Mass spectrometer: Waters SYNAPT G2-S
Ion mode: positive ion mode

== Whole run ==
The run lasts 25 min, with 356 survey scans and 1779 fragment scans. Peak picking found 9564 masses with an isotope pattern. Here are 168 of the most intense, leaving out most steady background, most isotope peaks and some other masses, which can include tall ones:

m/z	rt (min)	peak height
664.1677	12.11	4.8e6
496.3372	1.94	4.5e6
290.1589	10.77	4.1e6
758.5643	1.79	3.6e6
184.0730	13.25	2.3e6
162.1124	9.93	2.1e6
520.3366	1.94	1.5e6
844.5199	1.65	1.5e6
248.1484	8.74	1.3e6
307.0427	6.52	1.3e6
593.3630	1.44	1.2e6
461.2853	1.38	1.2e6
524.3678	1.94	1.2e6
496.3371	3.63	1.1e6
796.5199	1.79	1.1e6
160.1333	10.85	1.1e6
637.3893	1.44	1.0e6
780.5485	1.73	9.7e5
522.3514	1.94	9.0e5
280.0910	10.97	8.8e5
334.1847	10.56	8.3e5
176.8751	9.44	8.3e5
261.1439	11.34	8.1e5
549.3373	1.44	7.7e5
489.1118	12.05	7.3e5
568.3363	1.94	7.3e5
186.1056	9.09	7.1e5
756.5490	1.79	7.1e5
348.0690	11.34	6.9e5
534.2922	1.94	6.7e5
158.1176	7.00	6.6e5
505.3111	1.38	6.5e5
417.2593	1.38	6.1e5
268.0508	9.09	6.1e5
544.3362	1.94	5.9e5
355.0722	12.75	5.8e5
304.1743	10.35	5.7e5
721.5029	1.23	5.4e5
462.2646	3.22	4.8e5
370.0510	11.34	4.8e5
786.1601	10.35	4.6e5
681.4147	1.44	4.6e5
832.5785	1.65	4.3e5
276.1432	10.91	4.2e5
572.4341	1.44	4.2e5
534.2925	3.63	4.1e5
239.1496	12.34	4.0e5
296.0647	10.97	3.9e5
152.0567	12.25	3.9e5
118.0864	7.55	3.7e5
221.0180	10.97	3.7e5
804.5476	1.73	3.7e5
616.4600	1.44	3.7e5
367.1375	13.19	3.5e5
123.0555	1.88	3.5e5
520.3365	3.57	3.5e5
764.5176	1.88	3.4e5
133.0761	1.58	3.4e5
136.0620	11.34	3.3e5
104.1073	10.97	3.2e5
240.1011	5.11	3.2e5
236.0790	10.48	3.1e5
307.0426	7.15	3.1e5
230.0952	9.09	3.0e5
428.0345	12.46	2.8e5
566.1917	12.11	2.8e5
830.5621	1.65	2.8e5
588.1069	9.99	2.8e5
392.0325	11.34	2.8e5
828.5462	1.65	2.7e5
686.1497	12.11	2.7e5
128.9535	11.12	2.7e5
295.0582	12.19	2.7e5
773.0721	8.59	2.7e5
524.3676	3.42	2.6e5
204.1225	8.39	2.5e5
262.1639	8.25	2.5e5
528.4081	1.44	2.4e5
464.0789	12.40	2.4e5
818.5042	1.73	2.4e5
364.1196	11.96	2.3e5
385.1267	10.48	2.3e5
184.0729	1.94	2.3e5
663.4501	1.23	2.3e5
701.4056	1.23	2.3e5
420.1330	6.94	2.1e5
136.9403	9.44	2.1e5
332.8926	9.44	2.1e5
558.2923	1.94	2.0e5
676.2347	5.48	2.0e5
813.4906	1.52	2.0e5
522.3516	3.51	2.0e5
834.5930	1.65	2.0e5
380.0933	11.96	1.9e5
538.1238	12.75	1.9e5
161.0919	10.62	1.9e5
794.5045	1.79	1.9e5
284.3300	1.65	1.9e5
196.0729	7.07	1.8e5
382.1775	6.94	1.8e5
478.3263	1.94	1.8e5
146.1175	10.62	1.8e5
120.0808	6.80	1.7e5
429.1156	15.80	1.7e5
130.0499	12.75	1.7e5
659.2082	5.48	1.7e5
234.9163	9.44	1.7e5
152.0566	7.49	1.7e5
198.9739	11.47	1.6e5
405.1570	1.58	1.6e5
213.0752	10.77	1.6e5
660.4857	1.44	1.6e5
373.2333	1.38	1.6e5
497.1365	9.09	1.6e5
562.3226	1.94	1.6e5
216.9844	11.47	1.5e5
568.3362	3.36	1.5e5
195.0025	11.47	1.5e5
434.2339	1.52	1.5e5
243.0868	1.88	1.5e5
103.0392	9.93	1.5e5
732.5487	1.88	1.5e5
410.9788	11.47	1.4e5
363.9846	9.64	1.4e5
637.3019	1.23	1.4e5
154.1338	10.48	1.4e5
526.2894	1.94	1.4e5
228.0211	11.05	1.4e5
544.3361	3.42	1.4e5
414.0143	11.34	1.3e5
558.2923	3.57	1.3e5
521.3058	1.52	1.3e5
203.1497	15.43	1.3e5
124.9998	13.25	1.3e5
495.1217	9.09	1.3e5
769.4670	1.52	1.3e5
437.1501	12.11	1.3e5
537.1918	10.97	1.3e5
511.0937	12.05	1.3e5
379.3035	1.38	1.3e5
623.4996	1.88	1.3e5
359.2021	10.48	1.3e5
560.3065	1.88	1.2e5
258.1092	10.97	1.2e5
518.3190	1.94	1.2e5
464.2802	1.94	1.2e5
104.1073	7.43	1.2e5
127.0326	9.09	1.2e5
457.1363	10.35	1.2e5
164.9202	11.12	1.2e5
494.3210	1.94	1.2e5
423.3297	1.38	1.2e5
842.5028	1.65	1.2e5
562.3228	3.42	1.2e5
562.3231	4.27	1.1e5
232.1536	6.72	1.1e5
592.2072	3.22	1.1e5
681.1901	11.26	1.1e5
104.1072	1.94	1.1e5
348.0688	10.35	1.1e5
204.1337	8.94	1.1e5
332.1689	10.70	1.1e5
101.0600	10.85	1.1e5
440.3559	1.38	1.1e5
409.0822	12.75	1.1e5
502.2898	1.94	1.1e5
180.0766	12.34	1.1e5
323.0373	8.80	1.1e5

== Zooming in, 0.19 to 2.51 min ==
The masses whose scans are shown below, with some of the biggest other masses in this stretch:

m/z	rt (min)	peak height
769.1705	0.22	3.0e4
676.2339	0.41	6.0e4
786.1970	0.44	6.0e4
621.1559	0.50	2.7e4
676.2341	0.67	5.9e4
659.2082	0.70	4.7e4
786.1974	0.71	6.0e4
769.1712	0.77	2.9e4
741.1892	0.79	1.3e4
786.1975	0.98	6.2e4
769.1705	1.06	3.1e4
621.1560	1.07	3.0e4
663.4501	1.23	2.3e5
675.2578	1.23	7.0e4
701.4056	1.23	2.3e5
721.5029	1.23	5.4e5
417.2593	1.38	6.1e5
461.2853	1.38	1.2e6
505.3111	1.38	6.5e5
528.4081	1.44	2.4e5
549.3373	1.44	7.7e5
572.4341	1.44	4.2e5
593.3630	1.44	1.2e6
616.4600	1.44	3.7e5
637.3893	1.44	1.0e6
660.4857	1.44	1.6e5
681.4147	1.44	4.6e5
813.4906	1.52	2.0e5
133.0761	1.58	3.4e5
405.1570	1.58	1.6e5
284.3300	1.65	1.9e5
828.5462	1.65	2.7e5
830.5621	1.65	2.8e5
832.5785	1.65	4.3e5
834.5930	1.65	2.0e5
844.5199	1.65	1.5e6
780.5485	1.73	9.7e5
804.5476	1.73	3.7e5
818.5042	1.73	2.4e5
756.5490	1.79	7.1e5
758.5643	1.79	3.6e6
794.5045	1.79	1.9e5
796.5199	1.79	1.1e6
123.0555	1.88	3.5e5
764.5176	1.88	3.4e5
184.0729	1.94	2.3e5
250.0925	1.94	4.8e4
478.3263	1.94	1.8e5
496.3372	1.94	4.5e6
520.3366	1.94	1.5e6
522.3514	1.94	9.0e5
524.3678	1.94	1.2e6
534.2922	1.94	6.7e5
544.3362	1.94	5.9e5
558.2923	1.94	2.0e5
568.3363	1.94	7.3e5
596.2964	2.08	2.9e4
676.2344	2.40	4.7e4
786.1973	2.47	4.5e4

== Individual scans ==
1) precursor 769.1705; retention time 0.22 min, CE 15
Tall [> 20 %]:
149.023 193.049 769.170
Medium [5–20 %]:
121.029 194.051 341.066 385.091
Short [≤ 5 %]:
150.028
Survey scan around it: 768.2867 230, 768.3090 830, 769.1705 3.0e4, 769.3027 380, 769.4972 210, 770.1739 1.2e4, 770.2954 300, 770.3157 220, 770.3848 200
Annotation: Tentatively O=C1OCCOC(=O)c2ccc(cc2)C(=O)OCCOC(=O)c2ccc(cc2)C(=O)OCCOC(=O)c2ccc(cc2)C(=O)OCCOC(=O)c2ccc1cc2 (C40H32O16, [M+H]+).
Ranked candidates for C40H32O16 [M+H]+:
- O=C1OCCOC(=O)c2ccc(cc2)C(=O)OCCOC(=O)c2ccc(cc2)C(=O)OCCOC(=O)c2ccc(cc2)C(=O)OCCOC(=O)c2ccc1cc2 (0.54)
- something else (0.46)
Fragment ions:
- 121.029 C7H5O2+
- 341.066 C18H13O7+
- 385.091 C20H17O8+
- 769.170 C40H33O16+ precursor

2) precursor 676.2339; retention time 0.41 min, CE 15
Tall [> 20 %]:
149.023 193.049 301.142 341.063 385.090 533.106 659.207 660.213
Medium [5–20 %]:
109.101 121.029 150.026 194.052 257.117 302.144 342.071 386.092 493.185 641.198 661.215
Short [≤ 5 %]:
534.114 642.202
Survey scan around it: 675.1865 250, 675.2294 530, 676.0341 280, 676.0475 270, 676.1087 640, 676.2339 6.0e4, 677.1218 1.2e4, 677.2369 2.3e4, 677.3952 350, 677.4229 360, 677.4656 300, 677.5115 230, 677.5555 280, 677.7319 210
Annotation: Fragments with one fitting formula: 109.101 C8H13+. No confident formula. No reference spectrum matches.

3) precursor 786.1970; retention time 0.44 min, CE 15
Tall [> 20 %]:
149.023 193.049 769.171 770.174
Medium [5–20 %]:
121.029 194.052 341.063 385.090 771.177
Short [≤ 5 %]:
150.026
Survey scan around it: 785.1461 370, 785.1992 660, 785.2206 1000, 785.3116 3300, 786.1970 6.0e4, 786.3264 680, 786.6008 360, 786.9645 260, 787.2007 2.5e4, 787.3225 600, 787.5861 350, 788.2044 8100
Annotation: Ion formula probably C40H36NO16+.
Fragment ions:
- 121.029 C7H5O2+

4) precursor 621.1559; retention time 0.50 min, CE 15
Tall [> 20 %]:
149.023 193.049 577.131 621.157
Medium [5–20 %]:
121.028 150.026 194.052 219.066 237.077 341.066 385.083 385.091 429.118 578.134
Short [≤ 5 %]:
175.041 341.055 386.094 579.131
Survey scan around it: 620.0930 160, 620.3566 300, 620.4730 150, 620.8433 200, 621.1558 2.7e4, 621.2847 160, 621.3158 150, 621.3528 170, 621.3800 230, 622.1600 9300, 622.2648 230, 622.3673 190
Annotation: Tentatively O=C1OCCOCCOC(=O)c2ccc(cc2)C(=O)OCCOC(=O)c2ccc(cc2)C(=O)OCCOC(=O)c2ccc1cc2 (C32H28O13, [M+H]+).
Ranked candidates for C32H28O13 [M+H]+:
- O=C1OCCOCCOC(=O)c2ccc(cc2)C(=O)OCCOC(=O)c2ccc(cc2)C(=O)OCCOC(=O)c2ccc1cc2 (0.56)
- something else (0.44)
Fragment ions:
- 121.028 C7H5O2+
- 341.066 C18H13O7+
- 385.091 C20H17O8+
- 429.118 C22H21O9+ loss of C10H8O4
- 621.157 C32H29O13+ precursor

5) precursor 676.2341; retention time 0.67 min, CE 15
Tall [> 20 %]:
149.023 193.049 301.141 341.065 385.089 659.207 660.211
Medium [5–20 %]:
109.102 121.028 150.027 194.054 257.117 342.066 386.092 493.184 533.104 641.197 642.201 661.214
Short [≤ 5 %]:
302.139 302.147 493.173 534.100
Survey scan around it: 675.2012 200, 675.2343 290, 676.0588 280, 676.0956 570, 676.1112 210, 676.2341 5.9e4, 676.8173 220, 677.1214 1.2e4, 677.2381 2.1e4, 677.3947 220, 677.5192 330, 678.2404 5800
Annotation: No confident formula. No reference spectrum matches.

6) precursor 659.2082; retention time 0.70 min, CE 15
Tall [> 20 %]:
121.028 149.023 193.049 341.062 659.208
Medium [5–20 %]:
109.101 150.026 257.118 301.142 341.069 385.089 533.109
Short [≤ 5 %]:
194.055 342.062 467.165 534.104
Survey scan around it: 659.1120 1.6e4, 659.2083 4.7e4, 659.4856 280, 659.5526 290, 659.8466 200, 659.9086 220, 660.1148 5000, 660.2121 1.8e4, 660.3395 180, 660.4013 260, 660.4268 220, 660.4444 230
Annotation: Fragments with one fitting formula: 109.101 C8H13+. No confident formula. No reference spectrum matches.

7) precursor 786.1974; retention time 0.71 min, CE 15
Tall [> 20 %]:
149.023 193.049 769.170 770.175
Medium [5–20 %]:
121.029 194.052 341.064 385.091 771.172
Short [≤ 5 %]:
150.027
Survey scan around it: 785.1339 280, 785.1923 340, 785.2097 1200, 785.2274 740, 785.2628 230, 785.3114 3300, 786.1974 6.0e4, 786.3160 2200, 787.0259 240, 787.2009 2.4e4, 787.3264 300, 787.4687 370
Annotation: Tentatively O=C1OCCOC(=O)c2ccc(cc2)C(=O)OCCOC(=O)c2ccc(cc2)C(=O)OCCOC(=O)c2ccc(cc2)C(=O)OCCOC(=O)c2ccc1cc2 (C40H32O16, [M+NH4]+).
Ranked candidates for C40H32O16 [M+NH4]+:
- O=C1OCCOC(=O)c2ccc(cc2)C(=O)OCCOC(=O)c2ccc(cc2)C(=O)OCCOC(=O)c2ccc(cc2)C(=O)OCCOC(=O)c2ccc1cc2 (0.53)
- something else (0.47)
Fragment ions:
- 121.029 C7H5O2+
- 385.091 C20H17O8+

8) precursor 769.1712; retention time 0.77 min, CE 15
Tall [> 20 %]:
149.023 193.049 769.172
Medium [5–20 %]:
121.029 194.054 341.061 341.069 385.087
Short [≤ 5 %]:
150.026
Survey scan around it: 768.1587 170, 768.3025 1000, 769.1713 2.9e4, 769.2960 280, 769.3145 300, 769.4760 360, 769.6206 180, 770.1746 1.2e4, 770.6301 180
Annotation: Tentatively O=C1OCCOC(=O)c2ccc(cc2)C(=O)OCCOC(=O)c2ccc(cc2)C(=O)OCCOC(=O)c2ccc(cc2)C(=O)OCCOC(=O)c2ccc1cc2 (C40H32O16, [M+H]+).
Ranked candidates for C40H32O16 [M+H]+:
- O=C1OCCOC(=O)c2ccc(cc2)C(=O)OCCOC(=O)c2ccc(cc2)C(=O)OCCOC(=O)c2ccc(cc2)C(=O)OCCOC(=O)c2ccc1cc2 (0.54)
- something else (0.46)
Fragment ions:
- 121.029 C7H5O2+
- 769.172 C40H33O16+ precursor

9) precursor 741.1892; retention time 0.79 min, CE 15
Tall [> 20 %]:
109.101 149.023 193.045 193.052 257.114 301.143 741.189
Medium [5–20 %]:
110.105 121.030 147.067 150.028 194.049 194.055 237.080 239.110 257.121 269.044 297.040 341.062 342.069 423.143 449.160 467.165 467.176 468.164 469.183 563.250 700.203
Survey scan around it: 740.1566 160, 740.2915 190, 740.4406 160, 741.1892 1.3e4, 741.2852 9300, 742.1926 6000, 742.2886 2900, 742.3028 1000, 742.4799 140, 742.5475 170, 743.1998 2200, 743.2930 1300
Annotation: Fragments with one fitting formula: 147.067 C7H7N4+, 109.101 C8H13+. No confident formula. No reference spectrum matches.

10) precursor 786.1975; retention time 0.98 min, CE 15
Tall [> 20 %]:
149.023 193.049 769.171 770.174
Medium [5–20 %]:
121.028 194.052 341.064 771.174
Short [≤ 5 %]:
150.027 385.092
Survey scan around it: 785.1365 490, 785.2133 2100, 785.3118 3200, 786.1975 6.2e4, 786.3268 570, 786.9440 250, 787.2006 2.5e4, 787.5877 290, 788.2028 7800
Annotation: Ion formula probably C40H36NO16+.
Fragment ions:
- 121.028 C7H5O2+
- 341.064 C18H13O7+
- 385.092 C20H17O8+

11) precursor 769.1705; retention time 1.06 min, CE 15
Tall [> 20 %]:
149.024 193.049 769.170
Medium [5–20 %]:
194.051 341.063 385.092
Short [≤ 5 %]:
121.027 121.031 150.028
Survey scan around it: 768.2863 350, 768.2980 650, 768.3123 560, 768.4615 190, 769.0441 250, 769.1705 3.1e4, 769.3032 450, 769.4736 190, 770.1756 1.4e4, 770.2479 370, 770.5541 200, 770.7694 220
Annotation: Tentatively O=C1OCCOC(=O)c2ccc(cc2)C(=O)OCCOC(=O)c2ccc(cc2)C(=O)OCCOC(=O)c2ccc(cc2)C(=O)OCCOC(=O)c2ccc1cc2 (C40H32O16, [M+H]+).
Ranked candidates for C40H32O16 [M+H]+:
- O=C1OCCOC(=O)c2ccc(cc2)C(=O)OCCOC(=O)c2ccc(cc2)C(=O)OCCOC(=O)c2ccc(cc2)C(=O)OCCOC(=O)c2ccc1cc2 (0.54)
- something else (0.46)
Fragment ions:
- 385.092 C20H17O8+
- 769.170 C40H33O16+ precursor

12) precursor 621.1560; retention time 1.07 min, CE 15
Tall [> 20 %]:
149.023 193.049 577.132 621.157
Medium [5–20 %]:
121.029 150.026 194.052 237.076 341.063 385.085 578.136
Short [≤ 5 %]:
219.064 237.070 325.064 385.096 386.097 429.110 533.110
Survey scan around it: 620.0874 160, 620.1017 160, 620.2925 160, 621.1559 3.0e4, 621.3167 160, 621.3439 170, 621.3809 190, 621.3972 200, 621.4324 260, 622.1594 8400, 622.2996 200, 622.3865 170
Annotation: Tentatively O=C1OCCOCCOC(=O)c2ccc(cc2)C(=O)OCCOC(=O)c2ccc(cc2)C(=O)OCCOC(=O)c2ccc1cc2 (C32H28O13, [M+H]+).
Ranked candidates for C32H28O13 [M+H]+:
- O=C1OCCOCCOC(=O)c2ccc(cc2)C(=O)OCCOC(=O)c2ccc(cc2)C(=O)OCCOC(=O)c2ccc1cc2 (0.57)
- something else (0.43)
Fragment ions:
- 121.029 C7H5O2+
- 237.076 C12H13O5+
- 577.132 C30H25O12+ loss of C2H4O
- 621.157 C32H29O13+ precursor

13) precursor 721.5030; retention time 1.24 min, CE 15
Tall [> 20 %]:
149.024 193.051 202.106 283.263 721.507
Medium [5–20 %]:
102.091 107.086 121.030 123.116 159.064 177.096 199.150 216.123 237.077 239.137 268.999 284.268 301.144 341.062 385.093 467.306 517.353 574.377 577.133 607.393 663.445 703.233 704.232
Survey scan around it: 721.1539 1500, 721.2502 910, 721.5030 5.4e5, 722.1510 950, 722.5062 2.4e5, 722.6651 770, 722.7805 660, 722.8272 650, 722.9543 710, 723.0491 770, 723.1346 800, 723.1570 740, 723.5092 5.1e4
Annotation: Fragments with one fitting formula: 123.116 C9H15+, 107.086 C8H11+. No confident formula. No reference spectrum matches.

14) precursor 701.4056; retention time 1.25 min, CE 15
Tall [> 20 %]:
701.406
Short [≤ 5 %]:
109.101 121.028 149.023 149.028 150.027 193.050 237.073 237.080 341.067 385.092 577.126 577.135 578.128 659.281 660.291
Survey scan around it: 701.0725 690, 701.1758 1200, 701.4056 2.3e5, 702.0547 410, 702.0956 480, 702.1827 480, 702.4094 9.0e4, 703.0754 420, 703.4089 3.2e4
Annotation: Ion formula probably C42H63KO4P+. This ion alone may not settle the call.

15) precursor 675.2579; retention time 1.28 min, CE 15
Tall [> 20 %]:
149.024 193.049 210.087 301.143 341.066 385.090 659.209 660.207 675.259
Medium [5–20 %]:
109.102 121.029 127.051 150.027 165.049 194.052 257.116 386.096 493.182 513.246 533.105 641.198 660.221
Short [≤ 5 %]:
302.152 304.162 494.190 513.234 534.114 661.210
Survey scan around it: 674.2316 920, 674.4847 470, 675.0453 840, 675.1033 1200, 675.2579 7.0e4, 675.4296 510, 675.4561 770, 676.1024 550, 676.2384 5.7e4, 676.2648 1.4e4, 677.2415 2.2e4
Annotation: Fragments with one fitting formula: 127.051 C5H7N2O2+, 109.102 C8H13+. No confident formula. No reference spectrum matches.

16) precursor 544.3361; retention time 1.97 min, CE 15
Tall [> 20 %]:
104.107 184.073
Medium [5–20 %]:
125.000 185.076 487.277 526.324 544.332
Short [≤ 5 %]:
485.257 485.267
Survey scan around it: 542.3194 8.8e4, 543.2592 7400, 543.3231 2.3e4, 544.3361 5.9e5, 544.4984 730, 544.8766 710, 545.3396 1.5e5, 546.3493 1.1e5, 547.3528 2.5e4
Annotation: C28H51NO7P+; most likely C28H50NO7P as [M+H]+. No structure assigned. Class: Glycerophospholipids. This scan alone may not settle the call.
Fragment ions:
- 104.107 C5H14NO+
- 125.000 C2H6O4P+
- 184.073 C5H15NO4P+

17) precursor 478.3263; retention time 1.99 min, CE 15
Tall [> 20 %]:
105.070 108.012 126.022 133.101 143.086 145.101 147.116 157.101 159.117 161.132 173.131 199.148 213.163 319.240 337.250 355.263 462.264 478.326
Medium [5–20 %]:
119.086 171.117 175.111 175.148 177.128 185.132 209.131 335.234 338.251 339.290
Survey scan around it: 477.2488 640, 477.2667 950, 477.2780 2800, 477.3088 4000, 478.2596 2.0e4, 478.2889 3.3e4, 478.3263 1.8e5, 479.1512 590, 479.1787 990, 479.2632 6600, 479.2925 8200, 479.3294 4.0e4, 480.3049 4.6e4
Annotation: Probably LPC 16:0, C24H50NO7P, as [M+H-H2O]+. This ion alone may not settle the call.
Fragment ions:
- 105.070 C8H9+
- 119.086 C9H11+
- 133.101 C10H13+
- 143.086 C11H11+
- 145.101 C11H13+
- 147.116 C11H15+
- 157.101 C12H13+
- 159.117 C12H15+
- 161.132 C12H17+
- 171.117 C13H15+
- 175.148 C13H19+
- 177.128 C12H17O+
- 185.132 C14H17+
- 199.148 C15H19+
- 209.131 C9H22O3P+
- 319.240 C17H36O3P+ loss of C7H13NO3
- 335.234 C17H36O4P+ loss of C7H13NO2
- 337.250 C17H38O4P+ loss of C7H11NO2
- 339.290 C21H39O3+ loss of C3H10NO3P
- 478.326 C24H49NO6P+ precursor

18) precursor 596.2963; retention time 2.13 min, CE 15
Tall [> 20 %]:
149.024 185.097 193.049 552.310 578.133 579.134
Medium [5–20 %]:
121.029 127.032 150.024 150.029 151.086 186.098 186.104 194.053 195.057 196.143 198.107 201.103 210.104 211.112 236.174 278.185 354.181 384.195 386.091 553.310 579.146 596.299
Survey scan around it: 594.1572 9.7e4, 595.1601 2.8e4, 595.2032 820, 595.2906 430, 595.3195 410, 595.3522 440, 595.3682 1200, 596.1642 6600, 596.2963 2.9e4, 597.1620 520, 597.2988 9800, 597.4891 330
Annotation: Neutral losses: CO2 to 552.310. No confident formula. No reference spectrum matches.

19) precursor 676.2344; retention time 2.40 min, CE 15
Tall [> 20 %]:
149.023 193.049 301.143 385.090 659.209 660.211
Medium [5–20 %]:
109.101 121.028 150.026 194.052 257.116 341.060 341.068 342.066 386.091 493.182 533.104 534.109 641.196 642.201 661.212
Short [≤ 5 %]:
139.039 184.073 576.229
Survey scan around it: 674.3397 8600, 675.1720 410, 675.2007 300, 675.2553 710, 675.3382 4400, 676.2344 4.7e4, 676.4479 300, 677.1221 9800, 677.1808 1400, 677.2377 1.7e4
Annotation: Fragments with one fitting formula: 109.101 C8H13+. No confident formula. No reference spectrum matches.

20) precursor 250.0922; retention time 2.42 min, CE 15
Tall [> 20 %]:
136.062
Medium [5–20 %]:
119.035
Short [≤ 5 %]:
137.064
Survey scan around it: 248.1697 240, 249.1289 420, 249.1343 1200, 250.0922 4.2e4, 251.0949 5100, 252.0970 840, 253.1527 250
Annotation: Composition C10H12N5O3+; not identified further. This scan alone may not settle the call.
Fragment ions:
- 119.035 C5H3N4+ loss of C5H9NO3
- 136.062 C5H6N5+ loss of C5H6O3

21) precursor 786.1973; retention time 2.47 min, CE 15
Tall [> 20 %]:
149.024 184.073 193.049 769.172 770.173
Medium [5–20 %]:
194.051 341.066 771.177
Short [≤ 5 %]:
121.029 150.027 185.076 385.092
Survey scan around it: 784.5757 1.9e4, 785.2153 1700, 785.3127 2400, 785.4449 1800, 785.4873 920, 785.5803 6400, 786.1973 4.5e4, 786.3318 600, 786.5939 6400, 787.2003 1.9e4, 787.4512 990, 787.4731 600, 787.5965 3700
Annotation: Ion formula probably C40H36NO16+.
Fragment ions:
- 341.066 C18H13O7+
- 385.092 C20H17O8+
- 770.173 C39H32NO16+ loss of CH4

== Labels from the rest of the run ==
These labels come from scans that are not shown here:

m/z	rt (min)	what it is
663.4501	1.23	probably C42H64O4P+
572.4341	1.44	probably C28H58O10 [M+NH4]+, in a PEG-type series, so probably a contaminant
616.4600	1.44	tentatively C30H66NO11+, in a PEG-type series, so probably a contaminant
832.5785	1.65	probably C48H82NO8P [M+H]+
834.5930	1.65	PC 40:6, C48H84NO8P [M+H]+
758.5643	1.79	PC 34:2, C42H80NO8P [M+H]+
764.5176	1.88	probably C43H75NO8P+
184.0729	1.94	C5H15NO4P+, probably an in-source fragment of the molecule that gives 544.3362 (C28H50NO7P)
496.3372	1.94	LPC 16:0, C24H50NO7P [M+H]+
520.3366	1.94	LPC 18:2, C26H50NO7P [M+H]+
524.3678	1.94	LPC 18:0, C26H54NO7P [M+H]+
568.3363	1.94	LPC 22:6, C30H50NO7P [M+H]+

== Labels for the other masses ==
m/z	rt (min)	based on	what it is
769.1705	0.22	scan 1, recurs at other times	tentatively O=C1OCCOC(=O)c2ccc(cc2)C(=O)OCCOC(=O)c2ccc(cc2)C(=O)OCCOC(=O)c2ccc(cc2)C(=O)OCCOC(=O)c2ccc1cc2, C40H32O16 [M+H]+, usually a lab contaminant (perhaps background, or a peak's tail)
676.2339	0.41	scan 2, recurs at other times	no label (perhaps background, or a peak's tail)
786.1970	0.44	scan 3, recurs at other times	tentatively C40H36NO16+ (perhaps background, or a peak's tail)
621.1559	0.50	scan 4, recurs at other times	tentatively O=C1OCCOCCOC(=O)c2ccc(cc2)C(=O)OCCOC(=O)c2ccc(cc2)C(=O)OCCOC(=O)c2ccc1cc2, C32H28O13 [M+H]+, usually a lab contaminant (perhaps background, or a peak's tail)
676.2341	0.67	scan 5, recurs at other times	no label (perhaps background, or a peak's tail)
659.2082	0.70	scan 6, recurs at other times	no label (perhaps background, or a peak's tail)
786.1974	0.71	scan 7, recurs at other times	tentatively O=C1OCCOC(=O)c2ccc(cc2)C(=O)OCCOC(=O)c2ccc(cc2)C(=O)OCCOC(=O)c2ccc(cc2)C(=O)OCCOC(=O)c2ccc1cc2, C40H32O16 [M+NH4]+, usually a lab contaminant (perhaps background, or a peak's tail)
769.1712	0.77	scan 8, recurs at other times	tentatively O=C1OCCOC(=O)c2ccc(cc2)C(=O)OCCOC(=O)c2ccc(cc2)C(=O)OCCOC(=O)c2ccc(cc2)C(=O)OCCOC(=O)c2ccc1cc2, C40H32O16 [M+H]+, usually a lab contaminant (perhaps background, or a peak's tail)
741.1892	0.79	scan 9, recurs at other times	no label (perhaps background, or a peak's tail)
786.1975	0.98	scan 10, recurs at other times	tentatively C40H36NO16+ (perhaps background, or a peak's tail)
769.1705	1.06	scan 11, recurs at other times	tentatively O=C1OCCOC(=O)c2ccc(cc2)C(=O)OCCOC(=O)c2ccc(cc2)C(=O)OCCOC(=O)c2ccc(cc2)C(=O)OCCOC(=O)c2ccc1cc2, C40H32O16 [M+H]+, usually a lab contaminant (perhaps background, or a peak's tail)
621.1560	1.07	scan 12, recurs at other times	tentatively O=C1OCCOCCOC(=O)c2ccc(cc2)C(=O)OCCOC(=O)c2ccc(cc2)C(=O)OCCOC(=O)c2ccc1cc2, C32H28O13 [M+H]+, usually a lab contaminant (perhaps background, or a peak's tail)
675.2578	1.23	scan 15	no label
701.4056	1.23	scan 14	tentatively C42H63KO4P+
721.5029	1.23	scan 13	no label
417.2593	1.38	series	probably an ethoxylated polymer, one of a series with steps of C2H4O
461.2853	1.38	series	probably an ethoxylated polymer, one of a series with steps of C2H4O
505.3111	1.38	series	probably an ethoxylated polymer, one of a series with steps of C2H4O
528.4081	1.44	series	probably an ethoxylated polymer, one of a series with steps of C2H4O
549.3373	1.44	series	probably an ethoxylated polymer, one of a series with steps of C2H4O
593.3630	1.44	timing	probably [M+K]+ of the molecule that gives 572.4341 (C28H58O10), in a PEG-type series, so probably a contaminant
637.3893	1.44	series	probably an ethoxylated polymer, one of a series with steps of C2H4O
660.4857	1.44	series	probably an ethoxylated polymer, one of a series with steps of C2H4O
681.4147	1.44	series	probably an ethoxylated polymer, one of a series with steps of C2H4O
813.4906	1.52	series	probably an ethoxylated polymer, one of a series with steps of C2H4O
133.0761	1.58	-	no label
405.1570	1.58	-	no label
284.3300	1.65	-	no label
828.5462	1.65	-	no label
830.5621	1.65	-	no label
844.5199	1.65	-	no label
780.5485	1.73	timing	probably [M+Na]+ of the molecule that gives 758.5643 (PC 34:2)
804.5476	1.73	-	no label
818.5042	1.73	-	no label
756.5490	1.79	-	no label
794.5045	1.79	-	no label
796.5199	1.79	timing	probably [M+K]+ of the molecule that gives 758.5643 (PC 34:2)
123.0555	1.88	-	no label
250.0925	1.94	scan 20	probably C10H12N5O3+
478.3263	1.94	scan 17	likely LPC 16:0, C24H50NO7P [M+H-H2O]+
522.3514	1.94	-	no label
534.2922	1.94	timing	probably [M+K]+ of the molecule that gives 496.3372 (LPC 16:0)
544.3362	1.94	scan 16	probably C28H50NO7P [M+H]+
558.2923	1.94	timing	probably [M+K]+ of the molecule that gives 520.3366 (LPC 18:2)
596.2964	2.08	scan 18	no label
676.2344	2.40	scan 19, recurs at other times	no label (perhaps background, or a peak's tail)
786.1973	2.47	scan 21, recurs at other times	tentatively C40H36NO16+ (perhaps background, or a peak's tail)

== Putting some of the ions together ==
- At 1.44 min, 2 masses probably come from one molecule, C28H58O10, in a PEG-type series, so probably a contaminant: 572.4341 [M+NH4]+ and 593.3630 [M+K]+.
- At 1.79 min, 3 masses probably come from one molecule, PC 34:2 (C42H80NO8P): 758.5643 [M+H]+, 780.5485 [M+Na]+ and 796.5199 [M+K]+.
- At 1.94 min, 2 masses probably come from one molecule, LPC 16:0 (C24H50NO7P): 496.3372 [M+H]+ and 534.2922 [M+K]+.
- At 1.94 min, 2 masses probably come from one molecule, LPC 18:2 (C26H50NO7P): 520.3366 [M+H]+ and 558.2923 [M+K]+.
- At 1.94 min, 2 masses probably come from one molecule, C28H50NO7P: 544.3362 [M+H]+ and 184.0729 fragment.